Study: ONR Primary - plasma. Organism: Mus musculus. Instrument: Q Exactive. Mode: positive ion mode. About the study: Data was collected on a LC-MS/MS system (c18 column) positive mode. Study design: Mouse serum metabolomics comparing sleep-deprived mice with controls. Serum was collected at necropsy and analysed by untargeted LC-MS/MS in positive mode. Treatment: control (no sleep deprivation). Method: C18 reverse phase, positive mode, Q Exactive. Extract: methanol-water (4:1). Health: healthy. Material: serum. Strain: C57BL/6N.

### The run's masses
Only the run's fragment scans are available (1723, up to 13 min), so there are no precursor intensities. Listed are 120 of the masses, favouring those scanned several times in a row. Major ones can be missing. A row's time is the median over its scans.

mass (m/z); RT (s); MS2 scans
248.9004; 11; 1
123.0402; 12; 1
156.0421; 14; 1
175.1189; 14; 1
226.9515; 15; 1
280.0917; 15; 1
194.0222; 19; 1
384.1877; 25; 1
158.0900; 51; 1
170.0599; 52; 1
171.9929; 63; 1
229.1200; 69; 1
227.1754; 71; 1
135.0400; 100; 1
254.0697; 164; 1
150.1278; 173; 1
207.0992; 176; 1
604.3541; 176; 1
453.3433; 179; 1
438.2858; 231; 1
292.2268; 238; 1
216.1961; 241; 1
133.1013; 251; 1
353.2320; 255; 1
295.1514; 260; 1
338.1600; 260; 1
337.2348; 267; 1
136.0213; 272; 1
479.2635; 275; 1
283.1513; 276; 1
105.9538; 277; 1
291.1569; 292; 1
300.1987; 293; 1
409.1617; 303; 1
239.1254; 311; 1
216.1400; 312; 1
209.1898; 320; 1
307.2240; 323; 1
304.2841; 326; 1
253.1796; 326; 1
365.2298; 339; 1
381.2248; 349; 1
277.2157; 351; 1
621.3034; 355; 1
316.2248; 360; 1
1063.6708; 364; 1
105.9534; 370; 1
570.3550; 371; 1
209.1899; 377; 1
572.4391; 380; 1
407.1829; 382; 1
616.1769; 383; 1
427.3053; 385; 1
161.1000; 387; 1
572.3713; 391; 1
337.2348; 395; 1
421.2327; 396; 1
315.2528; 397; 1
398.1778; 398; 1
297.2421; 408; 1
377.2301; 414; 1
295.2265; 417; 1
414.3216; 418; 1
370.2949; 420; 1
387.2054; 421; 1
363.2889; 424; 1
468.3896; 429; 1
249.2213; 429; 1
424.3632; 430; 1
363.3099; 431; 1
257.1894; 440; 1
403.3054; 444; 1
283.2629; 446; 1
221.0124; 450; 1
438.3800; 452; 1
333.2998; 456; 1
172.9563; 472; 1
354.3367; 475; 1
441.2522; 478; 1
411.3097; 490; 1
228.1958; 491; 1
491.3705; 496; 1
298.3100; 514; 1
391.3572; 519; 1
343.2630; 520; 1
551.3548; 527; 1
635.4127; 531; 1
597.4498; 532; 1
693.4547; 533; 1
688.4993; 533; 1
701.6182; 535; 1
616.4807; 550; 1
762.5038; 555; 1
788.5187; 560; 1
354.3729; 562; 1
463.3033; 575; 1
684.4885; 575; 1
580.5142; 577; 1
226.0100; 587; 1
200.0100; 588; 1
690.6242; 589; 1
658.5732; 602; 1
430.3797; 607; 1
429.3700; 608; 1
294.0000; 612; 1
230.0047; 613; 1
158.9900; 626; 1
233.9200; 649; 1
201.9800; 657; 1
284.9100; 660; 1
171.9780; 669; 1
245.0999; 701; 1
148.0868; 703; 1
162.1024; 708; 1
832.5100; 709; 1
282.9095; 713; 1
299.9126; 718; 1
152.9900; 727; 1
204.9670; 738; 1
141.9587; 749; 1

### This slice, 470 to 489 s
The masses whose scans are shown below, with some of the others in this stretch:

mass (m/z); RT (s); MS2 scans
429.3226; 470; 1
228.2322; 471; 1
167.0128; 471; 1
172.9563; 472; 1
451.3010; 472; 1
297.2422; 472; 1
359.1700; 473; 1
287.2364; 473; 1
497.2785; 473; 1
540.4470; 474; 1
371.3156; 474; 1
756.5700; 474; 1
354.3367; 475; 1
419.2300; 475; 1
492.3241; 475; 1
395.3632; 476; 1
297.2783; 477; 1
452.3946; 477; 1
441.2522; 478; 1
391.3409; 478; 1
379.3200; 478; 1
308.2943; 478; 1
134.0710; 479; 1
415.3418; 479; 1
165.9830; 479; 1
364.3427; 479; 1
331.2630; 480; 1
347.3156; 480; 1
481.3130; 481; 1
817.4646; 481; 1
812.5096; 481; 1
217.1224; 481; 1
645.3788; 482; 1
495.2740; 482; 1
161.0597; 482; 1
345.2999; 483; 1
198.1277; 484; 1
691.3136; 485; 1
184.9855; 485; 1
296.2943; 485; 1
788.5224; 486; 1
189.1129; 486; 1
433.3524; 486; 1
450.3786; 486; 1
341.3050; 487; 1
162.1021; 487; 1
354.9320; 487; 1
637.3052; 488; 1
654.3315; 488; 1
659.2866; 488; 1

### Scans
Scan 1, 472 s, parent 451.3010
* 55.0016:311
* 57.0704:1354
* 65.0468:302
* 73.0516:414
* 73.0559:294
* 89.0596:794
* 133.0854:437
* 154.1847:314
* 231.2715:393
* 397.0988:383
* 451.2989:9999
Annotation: Low-mass fragments fit 89.0596 C4H9O2+, 57.0704 C4H9+. Ranked ion formulas (unconfirmed): C21H43N2O8+, score 0.12.

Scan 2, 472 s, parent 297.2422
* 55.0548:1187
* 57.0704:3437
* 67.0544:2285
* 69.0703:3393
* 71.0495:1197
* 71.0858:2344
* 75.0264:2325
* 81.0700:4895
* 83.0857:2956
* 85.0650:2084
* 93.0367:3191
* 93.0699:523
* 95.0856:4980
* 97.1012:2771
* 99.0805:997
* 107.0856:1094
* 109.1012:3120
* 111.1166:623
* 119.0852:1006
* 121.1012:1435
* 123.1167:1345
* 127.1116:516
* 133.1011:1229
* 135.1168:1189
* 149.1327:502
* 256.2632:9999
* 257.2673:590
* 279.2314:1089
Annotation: Composition C18H33O3+; not identified further.
Fragment ions:
  279.2314 C18H31O2+
  149.1327 C11H17+
  135.1168 C10H15+
  133.1011 C10H13+
  127.1116 C8H15O+
  123.1167 C9H15+
  121.1012 C9H13+
  119.0852 C9H11+
  111.1166 C8H15+
  109.1012 C8H13+
  107.0856 C8H11+
  99.0805 C6H11O+
  97.1012 C7H13+
  95.0856 C7H11+
  93.0699 C7H9+
  85.0650 C5H9O+
  83.0857 C6H11+
  81.0700 C6H9+
  71.0858 C5H11+
  71.0495 C4H7O+
  69.0703 C5H9+
  67.0544 C5H7+
  57.0704 C4H9+
  55.0548 C4H7+

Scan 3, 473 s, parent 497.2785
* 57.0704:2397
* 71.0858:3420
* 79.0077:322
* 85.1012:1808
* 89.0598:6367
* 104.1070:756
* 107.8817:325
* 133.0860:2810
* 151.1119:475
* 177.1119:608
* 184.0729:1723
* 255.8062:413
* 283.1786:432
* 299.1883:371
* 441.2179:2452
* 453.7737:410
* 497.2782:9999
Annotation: Composition C28H43NaO4P+; not identified further. This ion alone may not settle the call.

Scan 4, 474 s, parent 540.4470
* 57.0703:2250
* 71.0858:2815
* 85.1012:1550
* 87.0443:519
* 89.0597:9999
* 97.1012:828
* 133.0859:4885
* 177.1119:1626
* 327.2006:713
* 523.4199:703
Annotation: Tentatively CCCCCCCCCCCCCCOCCOCCOCCOCCOCCOCCOCCO or a related isomer (C28H58O8, [M+NH4]+).
Fragment ions:
  523.4199 C28H59O8+
  327.2006 C14H31O8+
  97.1012 C7H13+
  87.0443 C4H7O2+
  85.1012 C6H13+
  71.0858 C5H11+
  57.0703 C4H9+

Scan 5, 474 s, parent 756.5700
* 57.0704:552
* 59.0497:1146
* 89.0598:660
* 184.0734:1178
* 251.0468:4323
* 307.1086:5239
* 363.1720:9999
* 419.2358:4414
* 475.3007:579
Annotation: Low-mass fragments fit 89.0598 C4H9O2+, 59.0497 C3H7O+, 57.0704 C4H9+.

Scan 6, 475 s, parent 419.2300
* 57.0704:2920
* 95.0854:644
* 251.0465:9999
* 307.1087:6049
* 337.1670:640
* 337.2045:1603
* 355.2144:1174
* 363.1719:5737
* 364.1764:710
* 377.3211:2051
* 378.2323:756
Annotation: Losses from the precursor: CH2O2 + H2O to 355.2144. Low-mass fragments fit 95.0854 C7H11+, 57.0704 C4H9+.

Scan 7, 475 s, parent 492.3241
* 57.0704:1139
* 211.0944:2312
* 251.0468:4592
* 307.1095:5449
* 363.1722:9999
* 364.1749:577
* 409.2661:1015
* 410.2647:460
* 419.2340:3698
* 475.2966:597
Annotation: [M+NH4]+ of C28H43O4P; best candidate, uncertain: bis(2,4-ditert-butylphenyl) hydrogen phosphate, CC(C)(C)c1ccc(OP(=O)(O)Oc2ccc(C(C)(C)C)cc2C(C)(C)C)c(C(C)(C)C)c1. Class: Organic phosphoric acids and derivatives.
Fragment ions:
  475.2966 C28H44O4P+
  419.2340 C24H36O4P+
  363.1722 C20H28O4P+
  307.1095 C16H20O4P+
  251.0468 C12H12O4P+
  57.0704 C4H9+
Chance of each structure for C28H43O4P [M+NH4]+:
  bis(2,4-ditert-butylphenyl) hydrogen phosphate, CC(C)(C)c1ccc(OP(=O)(O)Oc2ccc(C(C)(C)C)cc2C(C)(C)C)c(C(C)(C)C)c1, p=0.63
  bis(2,6-ditert-butylphenyl) hydrogen phosphate, CC(C)(C)c1cccc(C(C)(C)C)c1OP(=O)(O)Oc1c(C(C)(C)C)cccc1C(C)(C)C, p=0.04
  bis(3,5-ditert-butylphenyl) hydrogen phosphate, CC(C)(C)c1cc(OP(=O)(O)Oc2cc(C(C)(C)C)cc(C(C)(C)C)c2)cc(C(C)(C)C)c1, p=0.03
  something else, p=0.30

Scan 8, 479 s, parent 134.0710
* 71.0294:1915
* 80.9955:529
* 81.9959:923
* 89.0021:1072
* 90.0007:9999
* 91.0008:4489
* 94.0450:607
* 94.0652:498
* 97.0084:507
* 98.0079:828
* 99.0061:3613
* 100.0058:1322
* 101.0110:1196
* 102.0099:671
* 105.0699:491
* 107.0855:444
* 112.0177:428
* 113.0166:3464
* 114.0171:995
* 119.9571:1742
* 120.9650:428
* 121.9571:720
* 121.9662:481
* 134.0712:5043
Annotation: Tentative composition C7H8N3+. The call may need more than this one scan. Much of the strong signal is not assigned to this ion.

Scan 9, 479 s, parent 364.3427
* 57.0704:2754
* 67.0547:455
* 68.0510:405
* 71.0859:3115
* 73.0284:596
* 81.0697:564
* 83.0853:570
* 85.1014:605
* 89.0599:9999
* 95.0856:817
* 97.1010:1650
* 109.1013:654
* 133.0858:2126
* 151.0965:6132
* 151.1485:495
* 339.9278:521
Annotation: Tentatively 2-[2-(2-tetradecoxyethoxy)ethoxy]ethanol, CCCCCCCCCCCCCCOCCOCCOCCO or a related isomer (C20H42O4, [M+NH4]+).
Fragment ions:
  151.1485 C11H19+
  151.0965 C6H15O4+
  109.1013 C8H13+
  97.1010 C7H13+
  95.0856 C7H11+
  85.1014 C6H13+
  83.0853 C6H11+
  81.0697 C6H9+
  73.0284 C3H5O2+
  71.0859 C5H11+
  67.0547 C5H7+
  57.0704 C4H9+
Chance of each structure for C20H42O4 [M+NH4]+:
  2-[2-(2-tetradecoxyethoxy)ethoxy]ethanol, CCCCCCCCCCCCCCOCCOCCOCCO, p=0.40
  something else, p=0.60

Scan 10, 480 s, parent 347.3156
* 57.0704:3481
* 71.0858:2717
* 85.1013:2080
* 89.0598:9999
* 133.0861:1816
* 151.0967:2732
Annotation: Comes out with scan 9, and together they fit one molecule, C20H42O4, as [M+NH4]+ there and [M+H]+ here. Tentatively 2-[2-(2-tetradecoxyethoxy)ethoxy]ethanol, CCCCCCCCCCCCCCOCCOCCOCCO or a related isomer (C20H42O4, [M+H]+).
Fragment ions:
  151.0967 C6H15O4+
  85.1013 C6H13+
  71.0858 C5H11+
  57.0704 C4H9+

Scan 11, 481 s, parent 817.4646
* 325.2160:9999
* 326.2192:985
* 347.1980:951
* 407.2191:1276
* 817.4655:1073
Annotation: [M+Na]+ of C50H66O8; best candidate, uncertain: CC(C)(C)c1cc(C(C)(CC(=O)OCCOC(=O)CC(C)(c2ccc(O)c(C(C)(C)C)c2)c2ccc(O)c(C(C)(C)C)c2)c2ccc(O)c(C(C)(C)C)c2)ccc1O.
Fragment ions:
  817.4655 C50H66NaO8+ (precursor)
  407.2191 C24H32NaO4+
  347.1980 C22H28NaO2+
  325.2160 C22H29O2+
Chance of each structure for C50H66O8 [M+Na]+:
  CC(C)(C)c1cc(C(C)(CC(=O)OCCOC(=O)CC(C)(c2ccc(O)c(C(C)(C)C)c2)c2ccc(O)c(C(C)(C)C)c2)c2ccc(O)c(C(C)(C)C)c2)ccc1O, p=0.52
  CC(C)(C)c1cc(O)ccc1C(C)(CC(=O)OCCOC(=O)CC(C)(c1ccc(O)cc1C(C)(C)C)c1ccc(O)cc1C(C)(C)C)c1ccc(O)cc1C(C)(C)C, p=0.08
  something else, p=0.40

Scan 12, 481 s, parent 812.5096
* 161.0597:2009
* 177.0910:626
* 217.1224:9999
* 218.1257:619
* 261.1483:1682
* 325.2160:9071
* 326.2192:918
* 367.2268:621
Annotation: Comes out with scan 11, and the two masses fit one molecule, C50H66O8, as [M+Na]+ there and [M+NH4]+ here. [M+NH4]+ of C50H66O8, probably CC(C)(C)c1cc(C(C)(CC(=O)OCCOC(=O)CC(C)(c2ccc(O)c(C(C)(C)C)c2)c2ccc(O)c(C(C)(C)C)c2)c2ccc(O)c(C(C)(C)C)c2)ccc1O. Class: Benzene and substituted derivatives.
Fragment ions:
  367.2268 C24H31O3+
  325.2160 C22H29O2+ from *C(C)(c1ccc(O)c(C(C)(C)C)c1)c1ccc(O)c(C(C)(C)C)c1
  261.1483 C16H21O3+
  217.1224 C14H17O2+
  177.0910 C11H13O2+
  161.0597 C10H9O2+
Chance of each structure for C50H66O8 [M+NH4]+:
  CC(C)(C)c1cc(C(C)(CC(=O)OCCOC(=O)CC(C)(c2ccc(O)c(C(C)(C)C)c2)c2ccc(O)c(C(C)(C)C)c2)c2ccc(O)c(C(C)(C)C)c2)ccc1O, p=0.72
  something else, p=0.28

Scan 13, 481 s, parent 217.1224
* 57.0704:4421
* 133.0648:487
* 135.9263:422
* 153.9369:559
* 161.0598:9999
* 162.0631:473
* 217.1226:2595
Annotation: Composition C14H17O2+; not identified further.
Fragment ions:
  217.1226 C14H17O2+ (precursor)
  161.0598 C10H9O2+
  133.0648 C9H9O+
  57.0704 C4H9+

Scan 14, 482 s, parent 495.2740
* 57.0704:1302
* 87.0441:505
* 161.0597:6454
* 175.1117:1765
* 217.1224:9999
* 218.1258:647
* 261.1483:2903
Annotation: Tentative composition C30H39O6+.
Fragment ions:
  261.1483 C16H21O3+
  217.1224 C14H17O2+
  175.1117 C12H15O+
  161.0597 C10H9O2+
  87.0441 C4H7O2+
  57.0704 C4H9+

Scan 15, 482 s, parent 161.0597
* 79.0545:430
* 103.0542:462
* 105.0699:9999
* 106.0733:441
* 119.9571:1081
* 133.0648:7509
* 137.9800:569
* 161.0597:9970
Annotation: Composition C10H9O2+; not identified further.
Fragment ions:
  161.0597 C10H9O2+ (precursor)
  133.0648 C9H9O+
  105.0699 C8H9+
  103.0542 C8H7+
  79.0545 C6H7+

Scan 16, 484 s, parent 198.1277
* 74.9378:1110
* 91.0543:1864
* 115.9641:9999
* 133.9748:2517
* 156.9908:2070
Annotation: Composition C14H16N+; not identified further. Much of the strong signal is not assigned to this ion.

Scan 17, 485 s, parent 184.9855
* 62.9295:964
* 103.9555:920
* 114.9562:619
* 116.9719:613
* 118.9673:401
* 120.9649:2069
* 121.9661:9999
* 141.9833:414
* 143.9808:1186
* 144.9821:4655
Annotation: Reads as inorganic or metal-containing ion.

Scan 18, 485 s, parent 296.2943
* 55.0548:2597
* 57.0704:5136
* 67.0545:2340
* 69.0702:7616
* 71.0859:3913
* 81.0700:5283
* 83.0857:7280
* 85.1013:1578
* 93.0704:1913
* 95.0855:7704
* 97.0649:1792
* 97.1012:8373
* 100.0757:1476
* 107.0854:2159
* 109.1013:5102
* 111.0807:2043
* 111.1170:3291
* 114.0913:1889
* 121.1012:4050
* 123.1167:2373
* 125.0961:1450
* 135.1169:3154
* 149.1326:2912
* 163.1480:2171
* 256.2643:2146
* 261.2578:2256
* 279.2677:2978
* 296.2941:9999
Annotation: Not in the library, but it fragments like FA 22:1 amide offset by -42.0470 = -C3H6. Ion C19H38NO+, neutral C19H37NO. Most simply C3H6 fewer (shorter chain), position undetermined.
Fragment ions:
  296.2941 C19H38NO+ (precursor)
  279.2677 C19H35O+
  261.2578 C19H33+
  149.1326 C11H17+
  135.1169 C10H15+
  125.0961 C8H13O+
  123.1167 C9H15+
  121.1012 C9H13+
  114.0913 C6H12NO+
  111.1170 C8H15+
  111.0807 C7H11O+
  109.1013 C8H13+
  107.0854 C8H11+
  100.0757 C5H10NO+
  97.1012 C7H13+
  97.0649 C6H9O+
  95.0855 C7H11+
  93.0704 C7H9+
  85.1013 C6H13+
  83.0857 C6H11+
  81.0700 C6H9+
  71.0859 C5H11+
  69.0702 C5H9+
  67.0545 C5H7+
  57.0704 C4H9+
  55.0548 C4H7+

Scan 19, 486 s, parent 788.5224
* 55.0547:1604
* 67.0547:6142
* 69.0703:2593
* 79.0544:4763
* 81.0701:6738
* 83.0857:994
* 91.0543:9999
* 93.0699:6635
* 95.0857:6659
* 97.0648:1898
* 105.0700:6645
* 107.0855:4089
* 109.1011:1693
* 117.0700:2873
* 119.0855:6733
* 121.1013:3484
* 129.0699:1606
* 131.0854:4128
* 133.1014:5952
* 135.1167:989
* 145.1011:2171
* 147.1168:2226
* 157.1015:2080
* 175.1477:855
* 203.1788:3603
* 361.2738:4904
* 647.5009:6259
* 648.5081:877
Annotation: Composition C45H75NO8P+; not identified further. Class: Glycerophospholipids.
Fragment ions:
  361.2738 C23H37O3+
  203.1788 C15H23+
  175.1477 C13H19+
  157.1015 C12H13+
  147.1168 C11H15+
  145.1011 C11H13+
  135.1167 C10H15+
  133.1014 C10H13+
  131.0854 C10H11+
  129.0699 C10H9+
  121.1013 C9H13+
  119.0855 C9H11+
  117.0700 C9H9+
  109.1011 C8H13+
  107.0855 C8H11+
  105.0700 C8H9+
  97.0648 C6H9O+
  95.0857 C7H11+
  93.0699 C7H9+
  91.0543 C7H7+
  83.0857 C6H11+
  81.0701 C6H9+
  79.0544 C6H7+
  69.0703 C5H9+
  67.0547 C5H7+
  55.0547 C4H7+

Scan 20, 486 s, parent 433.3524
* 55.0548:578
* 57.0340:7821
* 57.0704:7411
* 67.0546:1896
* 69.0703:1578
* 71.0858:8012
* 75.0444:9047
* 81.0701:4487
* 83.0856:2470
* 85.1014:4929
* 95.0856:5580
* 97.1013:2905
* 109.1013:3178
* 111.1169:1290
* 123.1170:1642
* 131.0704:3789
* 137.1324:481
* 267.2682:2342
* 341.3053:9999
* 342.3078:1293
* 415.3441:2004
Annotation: Tentatively 3-(2,3-Dihydroxypropoxy)-2-hydroxypropyl stearate, CCCCCCCCCCCCCCCCCC(=O)OCC(O)COCC(O)CO or a related isomer (C24H48O6, [M+H]+). Class: Glycerolipids.
Fragment ions:
  341.3053 C21H41O3+
  267.2682 C18H35O+
  137.1324 C10H17+
  131.0704 C6H11O3+
  123.1170 C9H15+
  111.1169 C8H15+
  109.1013 C8H13+
  97.1013 C7H13+
  95.0856 C7H11+
  85.1014 C6H13+
  83.0856 C6H11+
  81.0701 C6H9+
  75.0444 C3H7O2+
  71.0858 C5H11+
  69.0703 C5H9+
  67.0546 C5H7+
  57.0704 C4H9+
  57.0340 C3H5O+
  55.0548 C4H7+

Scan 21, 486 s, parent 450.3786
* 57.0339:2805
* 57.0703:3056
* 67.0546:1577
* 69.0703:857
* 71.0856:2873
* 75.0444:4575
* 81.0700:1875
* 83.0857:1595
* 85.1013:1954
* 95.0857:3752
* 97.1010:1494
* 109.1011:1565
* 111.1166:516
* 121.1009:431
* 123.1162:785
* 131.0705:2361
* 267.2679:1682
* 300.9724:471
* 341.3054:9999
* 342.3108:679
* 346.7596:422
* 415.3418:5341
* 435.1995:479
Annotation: Comes out with scan 20, and together they fit one molecule, C24H48O6, as [M+H]+ there and [M+NH4]+ here. Tentatively 3-(2,3-Dihydroxypropoxy)-2-hydroxypropyl stearate, CCCCCCCCCCCCCCCCCC(=O)OCC(O)COCC(O)CO or a related isomer (C24H48O6, [M+NH4]+). Class: Glycerolipids.
Fragment ions:
  415.3418 C24H47O5+
  341.3054 C21H41O3+
  131.0705 C6H11O3+
  123.1162 C9H15+
  121.1009 C9H13+
  111.1166 C8H15+
  109.1011 C8H13+
  97.1010 C7H13+
  95.0857 C7H11+
  85.1013 C6H13+
  83.0857 C6H11+
  81.0700 C6H9+
  75.0444 C3H7O2+
  71.0856 C5H11+
  69.0703 C5H9+
  67.0546 C5H7+
  57.0703 C4H9+
  57.0339 C3H5O+

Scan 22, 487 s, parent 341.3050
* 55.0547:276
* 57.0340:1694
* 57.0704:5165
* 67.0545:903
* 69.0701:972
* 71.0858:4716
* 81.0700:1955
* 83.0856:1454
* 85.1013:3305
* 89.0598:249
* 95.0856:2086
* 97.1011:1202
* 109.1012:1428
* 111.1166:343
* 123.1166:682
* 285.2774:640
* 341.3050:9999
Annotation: Composition C21H41O3+; not identified further.
Fragment ions:
  341.3050 C21H41O3+ (precursor)
  123.1166 C9H15+
  111.1166 C8H15+
  109.1012 C8H13+
  97.1011 C7H13+
  95.0856 C7H11+
  85.1013 C6H13+
  83.0856 C6H11+
  81.0700 C6H9+
  71.0858 C5H11+
  69.0701 C5H9+
  67.0545 C5H7+
  57.0704 C4H9+
  57.0340 C3H5O+
  55.0547 C4H7+

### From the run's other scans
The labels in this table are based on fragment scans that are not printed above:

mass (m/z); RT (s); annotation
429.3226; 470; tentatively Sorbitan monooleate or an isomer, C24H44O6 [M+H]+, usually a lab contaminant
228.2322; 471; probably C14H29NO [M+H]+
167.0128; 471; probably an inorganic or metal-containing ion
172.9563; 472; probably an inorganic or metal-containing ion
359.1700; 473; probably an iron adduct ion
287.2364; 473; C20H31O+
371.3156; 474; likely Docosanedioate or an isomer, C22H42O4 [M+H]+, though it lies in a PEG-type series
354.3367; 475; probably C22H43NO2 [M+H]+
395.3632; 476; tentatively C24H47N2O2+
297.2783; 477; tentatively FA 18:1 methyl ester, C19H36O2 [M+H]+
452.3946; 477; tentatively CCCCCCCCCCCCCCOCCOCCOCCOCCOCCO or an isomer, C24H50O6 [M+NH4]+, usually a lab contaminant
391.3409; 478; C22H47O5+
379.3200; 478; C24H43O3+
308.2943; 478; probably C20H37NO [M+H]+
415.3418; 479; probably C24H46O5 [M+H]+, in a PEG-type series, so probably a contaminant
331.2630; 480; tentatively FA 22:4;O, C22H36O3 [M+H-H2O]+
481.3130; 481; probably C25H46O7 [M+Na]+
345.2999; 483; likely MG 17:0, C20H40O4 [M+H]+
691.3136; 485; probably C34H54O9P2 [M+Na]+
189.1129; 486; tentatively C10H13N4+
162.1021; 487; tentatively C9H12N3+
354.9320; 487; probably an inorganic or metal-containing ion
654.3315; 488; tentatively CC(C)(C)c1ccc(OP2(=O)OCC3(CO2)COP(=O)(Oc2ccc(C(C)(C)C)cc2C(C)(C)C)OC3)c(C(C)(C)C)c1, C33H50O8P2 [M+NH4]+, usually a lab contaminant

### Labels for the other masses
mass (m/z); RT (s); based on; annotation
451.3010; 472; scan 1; unlabelled
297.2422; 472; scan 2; C18H33O3+
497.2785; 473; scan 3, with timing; probably [M+Na]+ of the molecule that gives 492.3241 (C28H43O4P), usually a lab contaminant
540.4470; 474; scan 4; tentatively CCCCCCCCCCCCCCOCCOCCOCCOCCOCCOCCOCCO or an isomer, C28H58O8 [M+NH4]+, usually a lab contaminant
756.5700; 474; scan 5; unlabelled
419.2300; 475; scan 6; unlabelled
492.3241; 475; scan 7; tentatively bis(2,4-ditert-butylphenyl) hydrogen phosphate, C28H43O4P [M+NH4]+, usually a lab contaminant
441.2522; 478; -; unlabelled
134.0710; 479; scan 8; tentatively C7H8N3+ (the spectrum may be mixed)
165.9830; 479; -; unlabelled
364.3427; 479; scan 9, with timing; probably [M+NH4]+ of the molecule that gives 347.3156 (tentatively 2-[2-(2-tetradecoxyethoxy)ethoxy]ethanol or an isomer), usually a lab contaminant
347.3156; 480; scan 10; tentatively 2-[2-(2-tetradecoxyethoxy)ethoxy]ethanol or an isomer, C20H42O4 [M+H]+, usually a lab contaminant
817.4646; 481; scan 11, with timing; probably [M+Na]+ of the molecule that gives 812.5096 (C50H66O8), usually a lab contaminant
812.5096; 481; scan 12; likely CC(C)(C)c1cc(C(C)(CC(=O)OCCOC(=O)CC(C)(c2ccc(O)c(C(C)(C)C)c2)c2ccc(O)c(C(C)(C)C)c2)c2ccc(O)c(C(C)(C)C)c2)ccc1O, C50H66O8 [M+NH4]+, usually a lab contaminant
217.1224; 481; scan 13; C14H17O2+
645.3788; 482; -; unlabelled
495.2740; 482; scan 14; tentatively C30H39O6+
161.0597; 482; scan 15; C10H9O2+
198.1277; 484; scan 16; probably C14H16N+ (the spectrum may be mixed)
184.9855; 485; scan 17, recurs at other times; probably an inorganic or metal-containing ion (perhaps background, or a peak's tail)
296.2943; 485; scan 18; C19H38NO+
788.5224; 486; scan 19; C45H75NO8P+
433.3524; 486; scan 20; tentatively 3-(2,3-Dihydroxypropoxy)-2-hydroxypropyl stearate or an isomer, C24H48O6 [M+H]+, usually a lab contaminant
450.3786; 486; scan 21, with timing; probably [M+NH4]+ of the molecule that gives 433.3524 (C24H48O6), usually a lab contaminant
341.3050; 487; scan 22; C21H41O3+
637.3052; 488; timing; probably [M+H]+ of the molecule that gives 654.3315 (C33H50O8P2), usually a lab contaminant
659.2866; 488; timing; probably [M+Na]+ of the molecule that gives 654.3315 (C33H50O8P2), usually a lab contaminant

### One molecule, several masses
- At 475 s, 2 masses probably come from one molecule, tentatively bis(2,4-ditert-butylphenyl) hydrogen phosphate (C28H43O4P), usually a lab contaminant: 492.3241 [M+NH4]+ and 497.2785 [M+Na]+.
- At 480 s, 2 masses probably come from one molecule, tentatively 2-[2-(2-tetradecoxyethoxy)ethoxy]ethanol or an isomer (C20H42O4), usually a lab contaminant: 347.3156 [M+H]+ and 364.3427 [M+NH4]+.
- At 481 s, 2 masses probably come from one molecule, likely CC(C)(C)c1cc(C(C)(CC(=O)OCCOC(=O)CC(C)(c2ccc(O)c(C(C)(C)C)c2)c2ccc(O)c(C(C)(C)C)c2)c2ccc(O)c(C(C)(C)C)c2)ccc1O (C50H66O8), usually a lab contaminant: 812.5096 [M+NH4]+ and 817.4646 [M+Na]+.
- At 486 s, 2 masses probably come from one molecule, tentatively 3-(2,3-Dihydroxypropoxy)-2-hydroxypropyl stearate or an isomer (C24H48O6), usually a lab contaminant: 433.3524 [M+H]+ and 450.3786 [M+NH4]+.
- At 488 s, 3 masses probably come from one molecule, tentatively CC(C)(C)c1ccc(OP2(=O)OCC3(CO2)COP(=O)(Oc2ccc(C(C)(C)C)cc2C(C)(C)C)OC3)c(C(C)(C)C)c1 (C33H50O8P2), usually a lab contaminant: 654.3315 [M+NH4]+, 637.3052 [M+H]+ and 659.2866 [M+Na]+.